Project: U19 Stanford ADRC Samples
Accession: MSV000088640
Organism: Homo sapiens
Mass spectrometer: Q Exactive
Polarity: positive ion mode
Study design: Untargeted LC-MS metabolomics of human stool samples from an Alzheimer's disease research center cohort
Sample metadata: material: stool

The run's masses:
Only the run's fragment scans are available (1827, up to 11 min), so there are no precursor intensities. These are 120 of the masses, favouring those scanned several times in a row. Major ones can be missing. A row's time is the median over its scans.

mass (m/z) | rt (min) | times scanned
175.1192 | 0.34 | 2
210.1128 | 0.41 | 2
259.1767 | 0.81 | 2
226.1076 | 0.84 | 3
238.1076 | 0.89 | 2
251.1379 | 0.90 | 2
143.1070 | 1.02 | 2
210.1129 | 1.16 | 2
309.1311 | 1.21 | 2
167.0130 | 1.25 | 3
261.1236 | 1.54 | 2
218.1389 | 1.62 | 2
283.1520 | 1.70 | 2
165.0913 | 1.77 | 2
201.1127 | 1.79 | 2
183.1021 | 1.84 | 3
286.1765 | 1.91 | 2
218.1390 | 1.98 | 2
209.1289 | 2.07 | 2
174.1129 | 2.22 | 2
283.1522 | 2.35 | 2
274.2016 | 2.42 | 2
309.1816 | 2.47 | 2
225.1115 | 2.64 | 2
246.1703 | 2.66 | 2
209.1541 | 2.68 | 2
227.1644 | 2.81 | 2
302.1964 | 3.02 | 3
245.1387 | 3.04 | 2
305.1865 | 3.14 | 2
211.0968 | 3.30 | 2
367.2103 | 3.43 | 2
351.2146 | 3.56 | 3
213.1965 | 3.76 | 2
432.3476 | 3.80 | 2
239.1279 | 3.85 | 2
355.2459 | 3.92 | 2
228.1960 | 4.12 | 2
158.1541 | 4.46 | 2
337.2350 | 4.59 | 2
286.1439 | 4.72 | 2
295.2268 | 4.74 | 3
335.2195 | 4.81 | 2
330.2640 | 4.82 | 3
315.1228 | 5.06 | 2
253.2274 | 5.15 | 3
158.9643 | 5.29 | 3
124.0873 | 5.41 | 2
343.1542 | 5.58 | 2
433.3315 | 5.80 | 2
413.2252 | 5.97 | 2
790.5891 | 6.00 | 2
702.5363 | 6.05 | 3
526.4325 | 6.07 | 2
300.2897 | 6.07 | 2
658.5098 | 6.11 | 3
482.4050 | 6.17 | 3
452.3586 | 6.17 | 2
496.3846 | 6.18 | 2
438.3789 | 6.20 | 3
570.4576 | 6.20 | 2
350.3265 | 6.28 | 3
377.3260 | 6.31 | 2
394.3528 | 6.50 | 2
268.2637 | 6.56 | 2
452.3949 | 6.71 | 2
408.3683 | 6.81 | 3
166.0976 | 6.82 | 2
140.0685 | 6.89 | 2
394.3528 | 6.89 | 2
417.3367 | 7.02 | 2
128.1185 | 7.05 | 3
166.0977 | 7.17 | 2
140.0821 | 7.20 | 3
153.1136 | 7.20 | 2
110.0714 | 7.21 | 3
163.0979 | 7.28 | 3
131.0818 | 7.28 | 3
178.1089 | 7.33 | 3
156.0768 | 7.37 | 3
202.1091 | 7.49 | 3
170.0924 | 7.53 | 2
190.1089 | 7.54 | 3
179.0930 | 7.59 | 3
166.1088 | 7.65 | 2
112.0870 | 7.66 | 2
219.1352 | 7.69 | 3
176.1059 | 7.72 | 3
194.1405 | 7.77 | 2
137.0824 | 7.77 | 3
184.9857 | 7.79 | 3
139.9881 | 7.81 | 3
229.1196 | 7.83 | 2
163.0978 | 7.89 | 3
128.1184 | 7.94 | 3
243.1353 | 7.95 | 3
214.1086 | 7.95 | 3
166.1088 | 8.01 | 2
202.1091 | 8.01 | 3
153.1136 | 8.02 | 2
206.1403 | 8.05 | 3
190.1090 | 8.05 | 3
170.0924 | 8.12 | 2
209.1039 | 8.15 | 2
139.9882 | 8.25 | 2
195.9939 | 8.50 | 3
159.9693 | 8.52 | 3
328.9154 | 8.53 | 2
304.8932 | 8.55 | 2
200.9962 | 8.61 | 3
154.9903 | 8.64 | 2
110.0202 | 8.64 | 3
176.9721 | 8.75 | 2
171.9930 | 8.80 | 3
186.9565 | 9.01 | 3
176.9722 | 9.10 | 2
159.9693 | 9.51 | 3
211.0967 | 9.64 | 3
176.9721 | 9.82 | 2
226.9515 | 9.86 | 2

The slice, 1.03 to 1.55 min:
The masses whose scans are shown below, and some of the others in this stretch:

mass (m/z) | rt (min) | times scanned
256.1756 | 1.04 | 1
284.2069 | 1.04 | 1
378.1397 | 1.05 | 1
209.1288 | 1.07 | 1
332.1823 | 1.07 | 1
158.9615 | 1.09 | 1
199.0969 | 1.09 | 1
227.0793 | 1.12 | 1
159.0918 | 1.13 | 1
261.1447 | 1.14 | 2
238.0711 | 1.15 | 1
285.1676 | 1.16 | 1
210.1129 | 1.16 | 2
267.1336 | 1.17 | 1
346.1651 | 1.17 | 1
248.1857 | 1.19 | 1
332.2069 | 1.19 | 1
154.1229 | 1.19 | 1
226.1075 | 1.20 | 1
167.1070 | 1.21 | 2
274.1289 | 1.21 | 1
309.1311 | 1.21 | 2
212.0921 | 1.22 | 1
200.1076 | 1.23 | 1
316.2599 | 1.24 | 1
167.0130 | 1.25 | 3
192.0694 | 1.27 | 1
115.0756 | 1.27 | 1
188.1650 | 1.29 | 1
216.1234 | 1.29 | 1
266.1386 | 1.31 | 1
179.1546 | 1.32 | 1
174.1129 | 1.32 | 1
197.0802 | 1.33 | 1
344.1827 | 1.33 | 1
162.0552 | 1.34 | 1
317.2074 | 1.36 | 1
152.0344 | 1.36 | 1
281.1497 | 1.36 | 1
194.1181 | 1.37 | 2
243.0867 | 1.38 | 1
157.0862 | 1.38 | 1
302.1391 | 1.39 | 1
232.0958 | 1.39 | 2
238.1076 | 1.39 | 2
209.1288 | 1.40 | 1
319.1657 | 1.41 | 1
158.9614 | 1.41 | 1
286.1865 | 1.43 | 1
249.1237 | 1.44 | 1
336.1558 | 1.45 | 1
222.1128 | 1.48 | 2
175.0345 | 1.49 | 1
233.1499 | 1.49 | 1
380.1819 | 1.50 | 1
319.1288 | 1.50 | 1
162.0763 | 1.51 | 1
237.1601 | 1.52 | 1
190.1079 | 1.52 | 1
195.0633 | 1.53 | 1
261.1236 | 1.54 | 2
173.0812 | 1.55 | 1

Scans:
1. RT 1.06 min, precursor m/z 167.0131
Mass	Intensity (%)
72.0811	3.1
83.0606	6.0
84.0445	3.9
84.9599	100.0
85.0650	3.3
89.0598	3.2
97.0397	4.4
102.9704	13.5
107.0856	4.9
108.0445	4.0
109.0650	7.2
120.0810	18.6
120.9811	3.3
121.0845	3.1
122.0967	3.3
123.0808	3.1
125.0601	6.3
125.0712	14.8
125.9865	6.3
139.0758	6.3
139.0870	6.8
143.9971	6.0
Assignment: Probably not a sample metabolite as such: calcium adduct ion, CaC5H7N2O2+. A better scan would help confirm this. Estimated probability 0.84.

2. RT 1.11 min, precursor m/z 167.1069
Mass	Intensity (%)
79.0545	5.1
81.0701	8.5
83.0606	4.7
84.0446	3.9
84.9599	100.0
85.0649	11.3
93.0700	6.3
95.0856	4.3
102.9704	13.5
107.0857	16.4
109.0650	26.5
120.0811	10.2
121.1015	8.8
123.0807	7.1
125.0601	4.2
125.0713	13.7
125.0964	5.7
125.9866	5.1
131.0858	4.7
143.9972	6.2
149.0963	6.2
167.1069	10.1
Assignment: Losses from the precursor: C2H4O2 to 107.0857. Fragments with one fitting formula: 149.0963 C10H13O+, 125.0964 C8H13O+, 125.0713 C6H9N2O+, 123.0807 C8H11O+, 121.1015 C9H13+, 120.0811 C8H10N+, 109.0650 C7H9O+, 107.0857 C8H11+, 93.0700 C7H9+, 85.0649 C5H9O+, 81.0701 C6H9+, 79.0545 C6H7+. No confident formula. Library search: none.

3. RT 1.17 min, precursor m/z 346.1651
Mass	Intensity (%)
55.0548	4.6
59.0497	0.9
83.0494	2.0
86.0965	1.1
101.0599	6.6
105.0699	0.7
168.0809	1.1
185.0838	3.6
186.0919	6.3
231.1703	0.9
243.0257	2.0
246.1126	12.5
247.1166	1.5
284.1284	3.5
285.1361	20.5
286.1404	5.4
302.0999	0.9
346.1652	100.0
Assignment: Ion formula probably C19H24NO5+. A better scan would help confirm this. Estimated probability 0.70.
Peak formulas, by exact mass: 55.0548: C4H7+ | 59.0497: C3H7O+ | 83.0494: C5H7O+ | 86.0965: C5H12N+ | 101.0599: C5H9O2+ | 168.0809: C12H10N+ | 185.0838: C12H11NO+• | 186.0919: C12H12NO+ | 246.1126: C14H16NO3+ | 284.1284: C17H18NO3+ (loss of C2H6O2) | 285.1361: C17H19NO3+• | 346.1652: C19H24NO5+ precursor

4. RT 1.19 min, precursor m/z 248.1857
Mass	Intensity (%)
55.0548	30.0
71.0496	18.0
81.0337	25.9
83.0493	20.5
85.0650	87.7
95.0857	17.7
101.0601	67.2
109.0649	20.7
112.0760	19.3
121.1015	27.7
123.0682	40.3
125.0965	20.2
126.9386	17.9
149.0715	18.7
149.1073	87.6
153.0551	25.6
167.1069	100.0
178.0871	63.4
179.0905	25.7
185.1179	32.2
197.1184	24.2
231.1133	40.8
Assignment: Ion formula probably C12H26NO4+. Estimated probability 0.59.
Peak formulas, by exact mass: 55.0548: C4H7+ | 71.0496: C4H7O+ | 81.0337: C5H5O+ | 83.0493: C5H7O+ | 85.0650: C5H9O+ | 95.0857: C7H11+ | 101.0601: C5H9O2+ | 109.0649: C7H9O+ | 121.1015: C9H13+ | 125.0965: C8H13O+ | 167.1069: C10H15O2+ | 185.1179: C10H17O3+

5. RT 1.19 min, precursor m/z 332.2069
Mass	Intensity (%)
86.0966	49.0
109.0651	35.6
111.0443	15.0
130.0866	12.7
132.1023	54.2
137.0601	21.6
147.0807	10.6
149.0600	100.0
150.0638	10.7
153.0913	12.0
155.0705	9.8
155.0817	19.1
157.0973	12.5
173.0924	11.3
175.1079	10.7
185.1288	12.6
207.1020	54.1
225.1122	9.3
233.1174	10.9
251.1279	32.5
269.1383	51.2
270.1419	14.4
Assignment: Ion formula probably C16H30NO6+. Estimated probability 0.57.
Peak formulas, by exact mass: 86.0966: C5H12N+ | 109.0651: C7H9O+ | 111.0443: C6H7O2+ | 130.0866: C6H12NO2+ | 132.1023: C6H14NO2+ | 137.0601: C8H9O2+ | 147.0807: C10H11O+ | 149.0600: C9H9O2+ | 153.0913: C9H13O2+ | 155.0705: C8H11O3+ | 233.1174: C14H17O3+ | 251.1279: C14H19O4+ | 269.1383: C14H21O5+

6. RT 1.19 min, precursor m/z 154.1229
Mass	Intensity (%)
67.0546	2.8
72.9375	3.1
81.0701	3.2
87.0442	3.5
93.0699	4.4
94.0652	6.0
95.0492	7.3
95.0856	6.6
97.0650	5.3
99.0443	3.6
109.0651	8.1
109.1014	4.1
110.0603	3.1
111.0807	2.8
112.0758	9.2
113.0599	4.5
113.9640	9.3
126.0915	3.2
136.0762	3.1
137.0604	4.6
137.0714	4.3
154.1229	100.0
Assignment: Ion formula C9H16NO+; adduct and structure open. Estimated probability 0.95.
Possible structures for C9H15NO [M+H]+ (probability): Gabapentin-lactam, O=C1CC2(CCCCC2)CN1 10% | 6-propan-2-yl-3-azabicyclo[4.1.0]heptan-2-one, CC(C)C12CCNC(=O)C1C2 5% | N-propylhexa-2,4-dienamide, CC=CC=CC(=O)NCCC 4% | something else 81%
Peak formulas, by exact mass: 67.0546: C5H7+ (loss of C4H9NO) | 81.0701: C6H9+ (loss of C3H7NO) | 93.0699: C7H9+ (loss of C2H7NO) | 94.0652: C6H8N+ (loss of C3H8O) | 95.0492: C6H7O+ (loss of C3H9N) | 95.0856: C7H11+ (loss of C2H5NO) | 97.0650: C6H9O+ (loss of C3H7N) | 109.0651: C7H9O+ (loss of C2H7N) | 109.1014: C8H13+ (loss of CH3NO) | 110.0603: C6H8NO+ (loss of C3H8) | 111.0807: C7H11O+ (loss of C2H5N) | 112.0758: C6H10NO+ (loss of C3H6) | 126.0915: C7H12NO+ (loss of C2H4) | 154.1229: C9H16NO+ precursor

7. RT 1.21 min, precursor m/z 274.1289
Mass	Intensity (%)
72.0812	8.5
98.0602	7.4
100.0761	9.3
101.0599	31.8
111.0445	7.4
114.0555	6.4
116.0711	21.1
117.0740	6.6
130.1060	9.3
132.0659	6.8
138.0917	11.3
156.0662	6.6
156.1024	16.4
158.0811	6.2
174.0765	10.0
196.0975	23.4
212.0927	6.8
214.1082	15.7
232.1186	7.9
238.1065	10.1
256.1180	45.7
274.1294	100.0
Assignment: Ion formula C12H20NO6+; adduct and structure open. Estimated probability 0.99.
Peak formulas, by exact mass: 72.0812: C4H10N+ | 98.0602: C5H8NO+ | 100.0761: C5H10NO+ | 101.0599: C5H9O2+ | 111.0445: C6H7O2+ | 114.0555: C5H8NO2+ | 116.0711: C5H10NO2+ | 132.0659: C5H10NO3+ | 138.0917: C8H12NO+ | 156.0662: C7H10NO3+ | 156.1024: C8H14NO2+ | 158.0811: C7H12NO3+ | 174.0765: C7H12NO4+ | 196.0975: C10H14NO3+ (loss of C2H6O3) | 212.0927: C10H14NO4+ (loss of C2H6O2) | 214.1082: C10H16NO4+ (loss of C2H4O2) | 232.1186: C10H18NO5+ (loss of C2H2O) | 256.1180: C12H18NO5+ (loss of H2O) | 274.1294: C12H20NO6+ precursor

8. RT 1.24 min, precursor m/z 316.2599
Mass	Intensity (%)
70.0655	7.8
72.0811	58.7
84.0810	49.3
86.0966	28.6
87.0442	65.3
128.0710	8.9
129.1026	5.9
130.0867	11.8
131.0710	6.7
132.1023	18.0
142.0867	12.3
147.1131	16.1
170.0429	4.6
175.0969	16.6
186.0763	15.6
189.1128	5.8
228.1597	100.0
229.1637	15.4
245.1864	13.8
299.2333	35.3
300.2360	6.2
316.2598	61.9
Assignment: C16H34N3O3+; most likely C16H33N3O3 as [M+H]+. No structure assigned. Estimated probability 0.85.
Peak formulas, by exact mass: 70.0655: C4H8N+ | 72.0811: C4H10N+ | 84.0810: C5H10N+ | 86.0966: C5H12N+ | 87.0442: C4H7O2+ | 128.0710: C6H10NO2+ | 129.1026: C6H13N2O+ | 130.0867: C6H12NO2+ | 131.0710: C6H11O3+ | 132.1023: C6H14NO2+ | 142.0867: C7H12NO2+ | 147.1131: C6H15N2O2+ | 228.1597: C12H22NO3+ (loss of C4H12N2) | 245.1864: C12H25N2O3+ (loss of C4H9N) | 299.2333: C16H31N2O3+ (loss of NH3) | 316.2598: C16H34N3O3+ precursor

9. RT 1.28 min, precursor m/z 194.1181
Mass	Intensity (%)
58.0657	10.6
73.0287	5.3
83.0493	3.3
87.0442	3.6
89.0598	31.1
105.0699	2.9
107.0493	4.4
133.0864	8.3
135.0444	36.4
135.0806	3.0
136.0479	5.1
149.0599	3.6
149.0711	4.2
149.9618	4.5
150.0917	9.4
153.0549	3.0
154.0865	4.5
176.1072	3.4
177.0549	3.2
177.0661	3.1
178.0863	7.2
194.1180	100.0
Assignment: Ion formula C11H16NO2+; adduct and structure open. Estimated probability 0.97.
Peak formulas, by exact mass: 58.0657: C3H8N+ | 73.0287: C3H5O2+ | 83.0493: C5H7O+ | 87.0442: C4H7O2+ | 105.0699: C8H9+ (loss of C3H7NO2) | 107.0493: C7H7O+ (loss of C4H9NO) | 135.0444: C8H7O2+ (loss of C3H9N) | 135.0806: C9H11O+ (loss of C2H5NO) | 149.0599: C9H9O2+ (loss of C2H7N) | 150.0917: C9H12NO+ (loss of C2H4O) | 154.0865: C8H12NO2+ (loss of C3H4) | 176.1072: C11H14NO+ (loss of H2O) | 178.0863: C10H12NO2+ (loss of CH4) | 194.1180: C11H16NO2+ precursor

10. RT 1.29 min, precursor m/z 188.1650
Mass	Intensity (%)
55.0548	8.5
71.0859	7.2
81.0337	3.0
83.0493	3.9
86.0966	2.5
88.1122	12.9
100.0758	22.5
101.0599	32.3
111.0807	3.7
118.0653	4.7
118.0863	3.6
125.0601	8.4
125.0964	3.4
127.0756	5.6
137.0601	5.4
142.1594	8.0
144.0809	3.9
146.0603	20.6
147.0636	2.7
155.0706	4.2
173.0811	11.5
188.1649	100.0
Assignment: C10H22NO2+; most likely C10H21NO2 as [M+H]+. No structure assigned. Estimated probability 0.93.
Peak formulas, by exact mass: 55.0548: C4H7+ | 71.0859: C5H11+ | 81.0337: C5H5O+ | 83.0493: C5H7O+ | 86.0966: C5H12N+ | 88.1122: C5H14N+ | 100.0758: C5H10NO+ (loss of C5H12O) | 101.0599: C5H9O2+ (loss of C5H13N) | 111.0807: C7H11O+ | 118.0863: C5H12NO2+ (loss of C5H10) | 125.0964: C8H13O+ | 142.1594: C9H20N+ (loss of CH2O2) | 188.1649: C10H22NO2+ precursor

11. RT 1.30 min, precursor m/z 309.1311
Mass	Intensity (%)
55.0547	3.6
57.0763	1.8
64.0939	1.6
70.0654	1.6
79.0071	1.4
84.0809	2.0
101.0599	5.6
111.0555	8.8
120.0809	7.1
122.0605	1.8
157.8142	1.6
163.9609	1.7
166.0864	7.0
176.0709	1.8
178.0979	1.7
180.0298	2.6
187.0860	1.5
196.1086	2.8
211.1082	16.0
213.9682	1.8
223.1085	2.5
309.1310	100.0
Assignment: Fragments with one fitting formula: 122.0605 C7H8NO+, 120.0809 C8H10N+, 111.0555 C5H7N2O+, 101.0599 C5H9O2+, 84.0809 C5H10N+, 70.0654 C4H8N+, 55.0547 C4H7+. Often a marker: 120.0809 (phenylalanine immonium); isomers are possible. Tentative formulas, best first: C12H17N6O4+ 0.29. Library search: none.

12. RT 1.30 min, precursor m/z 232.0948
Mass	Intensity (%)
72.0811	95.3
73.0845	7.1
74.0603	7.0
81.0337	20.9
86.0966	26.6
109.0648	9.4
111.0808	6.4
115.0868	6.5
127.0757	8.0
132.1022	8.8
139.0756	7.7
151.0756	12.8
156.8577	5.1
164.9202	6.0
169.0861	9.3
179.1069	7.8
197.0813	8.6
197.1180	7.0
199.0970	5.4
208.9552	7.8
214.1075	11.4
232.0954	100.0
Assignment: C11H15NNaO3+; most likely C11H15NO3 as [M+Na]+. No structure assigned. Estimated probability 0.92.
Peak formulas, by exact mass: 72.0811: C4H10N+ | 74.0603: C3H8NO+ | 81.0337: C5H5O+ | 86.0966: C5H12N+ | 109.0648: C7H9O+ | 111.0808: C7H11O+ | 127.0757: C7H11O2+ | 139.0756: C8H11O2+ (loss of C3H4NNaO) | 151.0756: C9H11O2+ (loss of C2H4NNaO) | 169.0861: C9H13O3+ (loss of C2H2NNa) | 179.1069: C11H15O2+ (loss of NNaO) | 232.0954: C11H15NNaO3+ precursor

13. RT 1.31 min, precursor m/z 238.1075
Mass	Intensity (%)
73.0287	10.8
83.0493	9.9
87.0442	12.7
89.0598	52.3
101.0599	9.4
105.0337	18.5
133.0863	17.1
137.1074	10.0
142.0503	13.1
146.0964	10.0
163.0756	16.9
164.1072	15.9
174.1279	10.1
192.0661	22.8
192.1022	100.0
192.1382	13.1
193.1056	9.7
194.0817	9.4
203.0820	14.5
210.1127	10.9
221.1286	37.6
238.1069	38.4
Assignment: C12H16NO4+; most likely C12H15NO4 as [M+H]+. No structure assigned. Estimated probability 0.93.
Peak formulas, by exact mass: 73.0287: C3H5O2+ | 83.0493: C5H7O+ | 87.0442: C4H7O2+ | 89.0598: C4H9O2+ | 101.0599: C5H9O2+ | 105.0337: C7H5O+ | 133.0863: C6H13O3+ | 142.0503: C6H8NO3+ (loss of C6H8O) | 146.0964: C10H12N+ (loss of C2H4O4) | 163.0756: C10H11O2+ (loss of C2H5NO2) | 164.1072: C10H14NO+ (loss of C2H2O3) | 192.0661: C10H10NO3+ (loss of C2H6O) | 192.1022: C11H14NO2+ (loss of CH2O2) | 194.0817: C10H12NO3+ (loss of C2H4O) | 210.1127: C11H16NO3+ (loss of CO) | 238.1069: C12H16NO4+ precursor

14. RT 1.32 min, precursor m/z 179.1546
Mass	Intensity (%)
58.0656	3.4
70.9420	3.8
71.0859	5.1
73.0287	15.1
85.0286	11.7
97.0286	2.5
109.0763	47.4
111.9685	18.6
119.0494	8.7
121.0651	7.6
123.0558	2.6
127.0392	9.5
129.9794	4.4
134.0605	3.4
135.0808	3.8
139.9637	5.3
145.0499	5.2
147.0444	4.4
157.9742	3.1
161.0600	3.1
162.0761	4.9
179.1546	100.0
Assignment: Fragments with one fitting formula: 109.0763 C6H9N2+, 71.0859 C5H11+, 58.0656 C3H8N+. No confident formula. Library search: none.

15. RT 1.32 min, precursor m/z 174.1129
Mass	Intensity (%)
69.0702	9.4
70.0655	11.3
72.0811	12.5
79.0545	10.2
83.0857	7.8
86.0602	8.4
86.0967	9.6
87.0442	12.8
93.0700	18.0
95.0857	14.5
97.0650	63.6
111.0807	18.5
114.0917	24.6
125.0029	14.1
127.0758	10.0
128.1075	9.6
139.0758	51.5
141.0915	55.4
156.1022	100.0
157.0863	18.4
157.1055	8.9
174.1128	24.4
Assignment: Ion formula C8H16NO3+; adduct and structure open. Estimated probability 0.94.
Peak formulas, by exact mass: 69.0702: C5H9+ | 70.0655: C4H8N+ | 72.0811: C4H10N+ | 79.0545: C6H7+ | 83.0857: C6H11+ (loss of C2H5NO3) | 86.0602: C4H8NO+ (loss of C4H8O2) | 86.0967: C5H12N+ (loss of C3H4O3) | 87.0442: C4H7O2+ (loss of C4H9NO) | 93.0700: C7H9+ | 95.0857: C7H11+ (loss of CH5NO3) | 97.0650: C6H9O+ (loss of C2H7NO2) | 111.0807: C7H11O+ (loss of CH5NO2) | 114.0917: C6H12NO+ (loss of C2H4O2) | 127.0758: C7H11O2+ (loss of CH5NO) | 128.1075: C7H14NO+ (loss of CH2O2) | 139.0758: C8H11O2+ (loss of H2O + NH3) | 156.1022: C8H14NO2+ (loss of H2O) | 157.0863: C8H13O3+ (loss of NH3) | 174.1128: C8H16NO3+ precursor

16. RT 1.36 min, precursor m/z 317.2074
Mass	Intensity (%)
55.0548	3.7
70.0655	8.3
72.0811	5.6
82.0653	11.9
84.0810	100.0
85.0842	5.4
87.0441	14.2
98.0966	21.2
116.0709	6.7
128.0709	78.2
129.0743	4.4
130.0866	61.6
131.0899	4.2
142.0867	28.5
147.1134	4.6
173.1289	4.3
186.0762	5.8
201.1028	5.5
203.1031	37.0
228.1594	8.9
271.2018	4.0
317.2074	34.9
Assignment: C15H29N2O5+; most likely C15H28N2O5 as [M+H]+. No structure assigned. Estimated probability 0.86. Likely class: Carboxylic acids and derivatives.
Peak formulas, by exact mass: 70.0655: C4H8N+ | 72.0811: C4H10N+ | 82.0653: C5H8N+ | 84.0810: C5H10N+ | 87.0441: C4H7O2+ | 98.0966: C6H12N+ | 116.0709: C5H10NO2+ | 128.0709: C6H10NO2+ | 130.0866: C6H12NO2+ | 142.0867: C7H12NO2+ | 147.1134: C6H15N2O2+ | 173.1289: C8H17N2O2+ | 186.0762: C8H12NO4+ | 201.1028: C12H13N2O+ | 203.1031: C8H15N2O4+ | 228.1594: C12H22NO3+ (loss of C3H7NO2) | 271.2018: C14H27N2O3+ (loss of CH2O2) | 317.2074: C15H29N2O5+ precursor

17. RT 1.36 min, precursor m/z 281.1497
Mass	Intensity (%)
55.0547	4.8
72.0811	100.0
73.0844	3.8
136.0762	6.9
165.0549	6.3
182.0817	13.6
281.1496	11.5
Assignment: Putatively Val-Tyr (C14H20N2O4, [M+H]+): O=C(O)C(Cc1ccc(O)cc1)NC(=O)C(N)C(C)C. Belongs to Organic acids and derivatives > Carboxylic acids and derivatives.
Peak formulas, by exact mass: 55.0547: C4H7+ | 72.0811: C4H10N+ valine immonium | 136.0762: C8H10NO+ tyrosine immonium | 165.0549: C9H9O3+ from *C(Cc1ccc(O)cc1)C(=O)O | 182.0817: C9H12NO3+ from *NC(Cc1ccc(O)cc1)C(=O)O | 281.1496: C14H21N2O4+ precursor

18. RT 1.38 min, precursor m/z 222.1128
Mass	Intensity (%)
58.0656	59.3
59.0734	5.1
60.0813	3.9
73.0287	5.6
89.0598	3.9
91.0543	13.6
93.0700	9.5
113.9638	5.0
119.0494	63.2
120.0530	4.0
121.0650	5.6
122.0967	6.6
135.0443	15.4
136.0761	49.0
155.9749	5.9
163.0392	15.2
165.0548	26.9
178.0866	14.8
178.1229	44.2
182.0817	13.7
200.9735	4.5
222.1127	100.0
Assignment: Ion formula C12H16NO3+; adduct and structure open. Estimated probability 1.00.
Possible structures for C12H16NO3 [M]+ (probability): C[N+](C)(C)CC(=O)c1ccc(C(=O)O)cc1 (in silico) 13% | something else 87%
Peak formulas, by exact mass: 58.0656: C3H8N+ | 60.0813: C3H10N+ | 73.0287: C3H5O2+ | 91.0543: C7H7+ | 93.0700: C7H9+ | 119.0494: C8H7O+ | 121.0650: C8H9O+ | 122.0967: C8H12N+ | 135.0443: C8H7O2+ (loss of C4H9NO) | 136.0761: C8H10NO+ (loss of C4H6O2) | 163.0392: C9H7O3+ (loss of C3H9N) | 165.0548: C9H9O3+ (loss of C3H7N) | 178.0866: C10H12NO2+ (loss of C2H4O) | 178.1229: C11H16NO+ (loss of CO2) | 182.0817: C9H12NO3+ (loss of C3H4) | 222.1127: C12H16NO3+ precursor

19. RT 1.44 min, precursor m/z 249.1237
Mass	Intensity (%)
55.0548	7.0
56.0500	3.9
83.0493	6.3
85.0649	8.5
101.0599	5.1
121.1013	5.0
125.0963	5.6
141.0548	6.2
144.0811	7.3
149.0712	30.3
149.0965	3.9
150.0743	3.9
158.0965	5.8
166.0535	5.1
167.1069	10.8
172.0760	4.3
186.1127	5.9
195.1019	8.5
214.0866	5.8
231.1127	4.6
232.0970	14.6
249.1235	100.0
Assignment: C13H17N2O3+; most likely C13H16N2O3 as [M+H]+. No structure assigned. Estimated probability 0.78.
Peak formulas, by exact mass: 55.0548: C4H7+ | 56.0500: C3H6N+ | 83.0493: C5H7O+ | 85.0649: C5H9O+ | 101.0599: C5H9O2+ | 121.1013: C9H13+ | 125.0963: C8H13O+ | 141.0548: C7H9O3+ | 144.0811: C10H10N+ | 149.0712: C8H9N2O+ | 149.0965: C10H13O+ | 158.0965: C11H12N+ (loss of C2H5NO3) | 166.0535: C11H6N2+• | 167.1069: C10H15O2+ (loss of C3H2N2O) | 172.0760: C11H10NO+ (loss of C2H7NO2) | 195.1019: C11H15O3+ (loss of C2H2N2) | 214.0866: C13H12NO2+ (loss of H2O + NH3) | 231.1127: C13H15N2O2+ (loss of H2O) | 232.0970: C13H14NO3+ (loss of NH3) | 249.1235: C13H17N2O3+ precursor

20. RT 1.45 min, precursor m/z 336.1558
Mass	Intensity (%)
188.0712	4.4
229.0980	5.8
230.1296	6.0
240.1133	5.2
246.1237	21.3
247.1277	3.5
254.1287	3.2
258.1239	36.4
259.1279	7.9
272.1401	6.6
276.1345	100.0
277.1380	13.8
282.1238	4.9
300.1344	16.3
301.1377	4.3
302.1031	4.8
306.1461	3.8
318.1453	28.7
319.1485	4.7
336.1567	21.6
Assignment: C16H22N3O5+; most likely C16H21N3O5 as [M+H]+. No structure assigned. Estimated probability 0.95.
Peak formulas, by exact mass: 188.0712: C11H10NO2+ | 229.0980: C13H13N2O2+ | 230.1296: C13H16N3O+ | 240.1133: C14H14N3O+ | 246.1237: C13H16N3O2+ (loss of C3H6O3) | 258.1239: C14H16N3O2+ (loss of C2H6O3) | 272.1401: C15H18N3O2+ (loss of CH2O2 + H2O) | 276.1345: C14H18N3O3+ (loss of C2H4O2) | 282.1238: C16H16N3O2+ (loss of 3 H2O) | 300.1344: C16H18N3O3+ (loss of 2 H2O) | 318.1453: C16H20N3O4+ (loss of H2O) | 336.1567: C16H22N3O5+ precursor

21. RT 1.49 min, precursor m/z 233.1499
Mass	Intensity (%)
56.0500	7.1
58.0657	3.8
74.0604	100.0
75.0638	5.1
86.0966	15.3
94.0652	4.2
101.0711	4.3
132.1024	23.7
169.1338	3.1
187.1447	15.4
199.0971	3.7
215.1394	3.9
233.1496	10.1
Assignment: C10H21N2O4+; most likely C10H20N2O4 as [M+H]+. No structure assigned. Estimated probability 0.96. Likely class: Carboxylic acids and derivatives.
Peak formulas, by exact mass: 56.0500: C3H6N+ | 74.0604: C3H8NO+ | 86.0966: C5H12N+ | 94.0652: C6H8N+ | 101.0711: C4H9N2O+ | 132.1024: C6H14NO2+ | 187.1447: C9H19N2O2+ (loss of CH2O2) | 233.1496: C10H21N2O4+ precursor

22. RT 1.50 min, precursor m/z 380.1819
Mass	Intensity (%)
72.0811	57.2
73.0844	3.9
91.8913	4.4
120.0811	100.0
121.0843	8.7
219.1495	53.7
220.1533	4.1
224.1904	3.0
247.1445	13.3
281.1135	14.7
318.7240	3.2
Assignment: [M+H]+ of C18H25N3O6; a weak lead is Val-Phe-Asp, CC(C)C(N)C(=O)NC(Cc1ccccc1)C(=O)NC(CC(=O)O)C(=O)O or something close to it. Estimated probability 0.62. Likely class: Polypeptides.
Peak formulas, by exact mass: 72.0811: C4H10N+ | 120.0811: C8H10N+ | 219.1495: C13H19N2O+ | 247.1445: C14H19N2O2+ | 281.1135: C13H17N2O5+ (loss of C5H9NO)

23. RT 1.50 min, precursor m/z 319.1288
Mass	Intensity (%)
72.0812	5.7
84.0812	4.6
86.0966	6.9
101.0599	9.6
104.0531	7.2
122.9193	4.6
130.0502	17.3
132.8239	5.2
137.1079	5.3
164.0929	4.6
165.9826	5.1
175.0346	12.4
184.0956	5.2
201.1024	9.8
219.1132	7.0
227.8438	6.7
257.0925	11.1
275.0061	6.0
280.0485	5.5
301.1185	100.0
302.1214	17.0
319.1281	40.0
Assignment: Ion formula probably C16H19N2O5+. Estimated probability 0.61.
Peak formulas, by exact mass: 72.0812: C4H10N+ | 84.0812: C5H10N+ | 86.0966: C5H12N+ | 101.0599: C5H9O2+ | 130.0502: C5H8NO3+ | 137.1079: C8H13N2+ | 164.0929: C6H14NO4+ | 175.0346: C5H7N2O5+ | 201.1024: C12H13N2O+ | 219.1132: C12H15N2O2+ | 257.0925: C14H13N2O3+ (loss of C2H6O2) | 301.1185: C16H17N2O4+ (loss of H2O) | 319.1281: C16H19N2O5+ precursor

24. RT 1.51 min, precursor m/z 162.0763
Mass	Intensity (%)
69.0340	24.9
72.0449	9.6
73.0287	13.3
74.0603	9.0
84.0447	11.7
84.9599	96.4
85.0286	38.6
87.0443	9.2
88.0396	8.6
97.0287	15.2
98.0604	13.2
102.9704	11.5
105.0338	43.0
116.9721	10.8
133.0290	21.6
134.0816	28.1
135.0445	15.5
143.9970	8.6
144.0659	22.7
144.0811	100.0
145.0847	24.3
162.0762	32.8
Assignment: Ion formula probably C6H12NO4+. Much of the strong signal is not assigned to this ion.

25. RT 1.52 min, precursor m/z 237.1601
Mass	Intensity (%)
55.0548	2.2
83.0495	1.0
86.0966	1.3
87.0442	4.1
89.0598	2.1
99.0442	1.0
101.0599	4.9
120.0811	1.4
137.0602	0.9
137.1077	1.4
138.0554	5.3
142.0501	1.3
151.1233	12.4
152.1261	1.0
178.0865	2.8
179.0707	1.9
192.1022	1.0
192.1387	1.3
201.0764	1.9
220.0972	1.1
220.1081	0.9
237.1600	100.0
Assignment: Ion formula C13H21N2O2+; adduct and structure open. Estimated probability 0.94.
Peak formulas, by exact mass: 55.0548: C4H7+ | 83.0495: C5H7O+ | 86.0966: C5H12N+ | 87.0442: C4H7O2+ | 99.0442: C5H7O2+ | 101.0599: C5H9O2+ | 120.0811: C8H10N+ | 137.0602: C8H9O2+ | 137.1077: C8H13N2+ | 138.0554: C7H8NO2+ (loss of C6H13N) | 151.1233: C9H15N2+ (loss of C4H6O2) | 178.0865: C10H12NO2+ (loss of C3H9N) | 192.1022: C11H14NO2+ (loss of C2H7N) | 192.1387: C12H18NO+ (loss of CH3NO) | 237.1600: C13H21N2O2+ precursor

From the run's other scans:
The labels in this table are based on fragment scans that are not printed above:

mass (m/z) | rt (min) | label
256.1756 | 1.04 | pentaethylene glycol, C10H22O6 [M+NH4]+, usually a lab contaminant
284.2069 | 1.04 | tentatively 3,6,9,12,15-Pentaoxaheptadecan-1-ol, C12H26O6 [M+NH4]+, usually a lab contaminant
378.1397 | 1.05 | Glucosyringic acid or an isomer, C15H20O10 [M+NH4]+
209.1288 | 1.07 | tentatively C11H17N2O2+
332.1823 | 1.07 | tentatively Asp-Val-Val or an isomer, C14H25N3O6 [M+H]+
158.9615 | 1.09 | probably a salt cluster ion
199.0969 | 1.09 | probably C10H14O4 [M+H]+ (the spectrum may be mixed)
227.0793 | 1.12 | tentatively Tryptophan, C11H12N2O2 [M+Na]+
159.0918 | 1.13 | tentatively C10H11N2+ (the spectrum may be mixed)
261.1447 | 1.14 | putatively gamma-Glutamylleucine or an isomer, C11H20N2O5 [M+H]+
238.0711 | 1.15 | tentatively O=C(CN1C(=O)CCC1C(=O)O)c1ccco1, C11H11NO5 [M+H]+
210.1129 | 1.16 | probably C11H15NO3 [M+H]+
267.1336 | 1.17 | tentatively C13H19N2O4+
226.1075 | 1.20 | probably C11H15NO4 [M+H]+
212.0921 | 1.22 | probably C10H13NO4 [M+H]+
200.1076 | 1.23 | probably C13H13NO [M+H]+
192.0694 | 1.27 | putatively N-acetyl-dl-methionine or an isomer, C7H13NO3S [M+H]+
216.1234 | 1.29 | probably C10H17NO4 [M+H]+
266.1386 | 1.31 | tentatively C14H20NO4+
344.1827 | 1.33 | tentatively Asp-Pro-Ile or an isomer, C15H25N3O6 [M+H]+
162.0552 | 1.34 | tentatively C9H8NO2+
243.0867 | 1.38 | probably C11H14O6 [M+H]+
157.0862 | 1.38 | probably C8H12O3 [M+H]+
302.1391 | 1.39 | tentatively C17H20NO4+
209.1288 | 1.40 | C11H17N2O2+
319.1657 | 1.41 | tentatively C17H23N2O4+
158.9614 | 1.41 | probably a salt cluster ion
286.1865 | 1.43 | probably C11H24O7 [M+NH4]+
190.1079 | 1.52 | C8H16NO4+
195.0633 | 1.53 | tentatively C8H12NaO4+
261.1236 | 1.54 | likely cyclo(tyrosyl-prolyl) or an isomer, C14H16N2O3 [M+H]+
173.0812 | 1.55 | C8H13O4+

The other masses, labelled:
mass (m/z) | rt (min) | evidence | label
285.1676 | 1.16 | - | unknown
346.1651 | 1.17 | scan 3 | tentatively C19H24NO5+
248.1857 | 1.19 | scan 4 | tentatively C12H26NO4+
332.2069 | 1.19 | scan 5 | tentatively C16H30NO6+
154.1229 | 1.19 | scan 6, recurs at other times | C9H16NO+ (perhaps background, or a peak's tail)
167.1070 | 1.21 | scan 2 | unknown
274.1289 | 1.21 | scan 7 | C12H20NO6+
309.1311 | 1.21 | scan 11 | unknown
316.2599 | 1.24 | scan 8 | probably C16H33N3O3 [M+H]+
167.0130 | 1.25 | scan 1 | probably a calcium adduct ion
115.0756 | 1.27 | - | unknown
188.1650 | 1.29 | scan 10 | probably C10H21NO2 [M+H]+
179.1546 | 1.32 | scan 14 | unknown
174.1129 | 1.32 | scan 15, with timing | probably [M+NH4]+ of the molecule that gives 157.0862 (C8H12O3)
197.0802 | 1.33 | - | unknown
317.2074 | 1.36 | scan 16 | probably C15H28N2O5 [M+H]+
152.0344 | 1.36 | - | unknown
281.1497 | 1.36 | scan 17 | putatively Val-Tyr, C14H20N2O4 [M+H]+
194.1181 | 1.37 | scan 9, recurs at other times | C11H16NO2+ (perhaps background, or a peak's tail)
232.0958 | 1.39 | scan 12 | probably C11H15NO3 [M+Na]+
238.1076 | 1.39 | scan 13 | probably C12H15NO4 [M+H]+
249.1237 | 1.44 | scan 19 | probably C13H16N2O3 [M+H]+
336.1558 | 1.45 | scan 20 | probably C16H21N3O5 [M+H]+
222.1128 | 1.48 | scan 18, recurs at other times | C12H16NO3+ (perhaps background, or a peak's tail)
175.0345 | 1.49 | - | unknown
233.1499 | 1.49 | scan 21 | probably C10H20N2O4 [M+H]+
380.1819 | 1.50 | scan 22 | tentatively Val-Phe-Asp or an isomer, C18H25N3O6 [M+H]+
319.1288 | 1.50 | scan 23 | tentatively C16H19N2O5+
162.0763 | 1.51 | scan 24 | tentatively C6H12NO4+ (the spectrum may be mixed)
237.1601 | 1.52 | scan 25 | C13H21N2O2+

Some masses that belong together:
- At 1.38 min, 2 masses probably come from one molecule, C8H12O3: 157.0862 [M+H]+ and 174.1129 [M+NH4]+.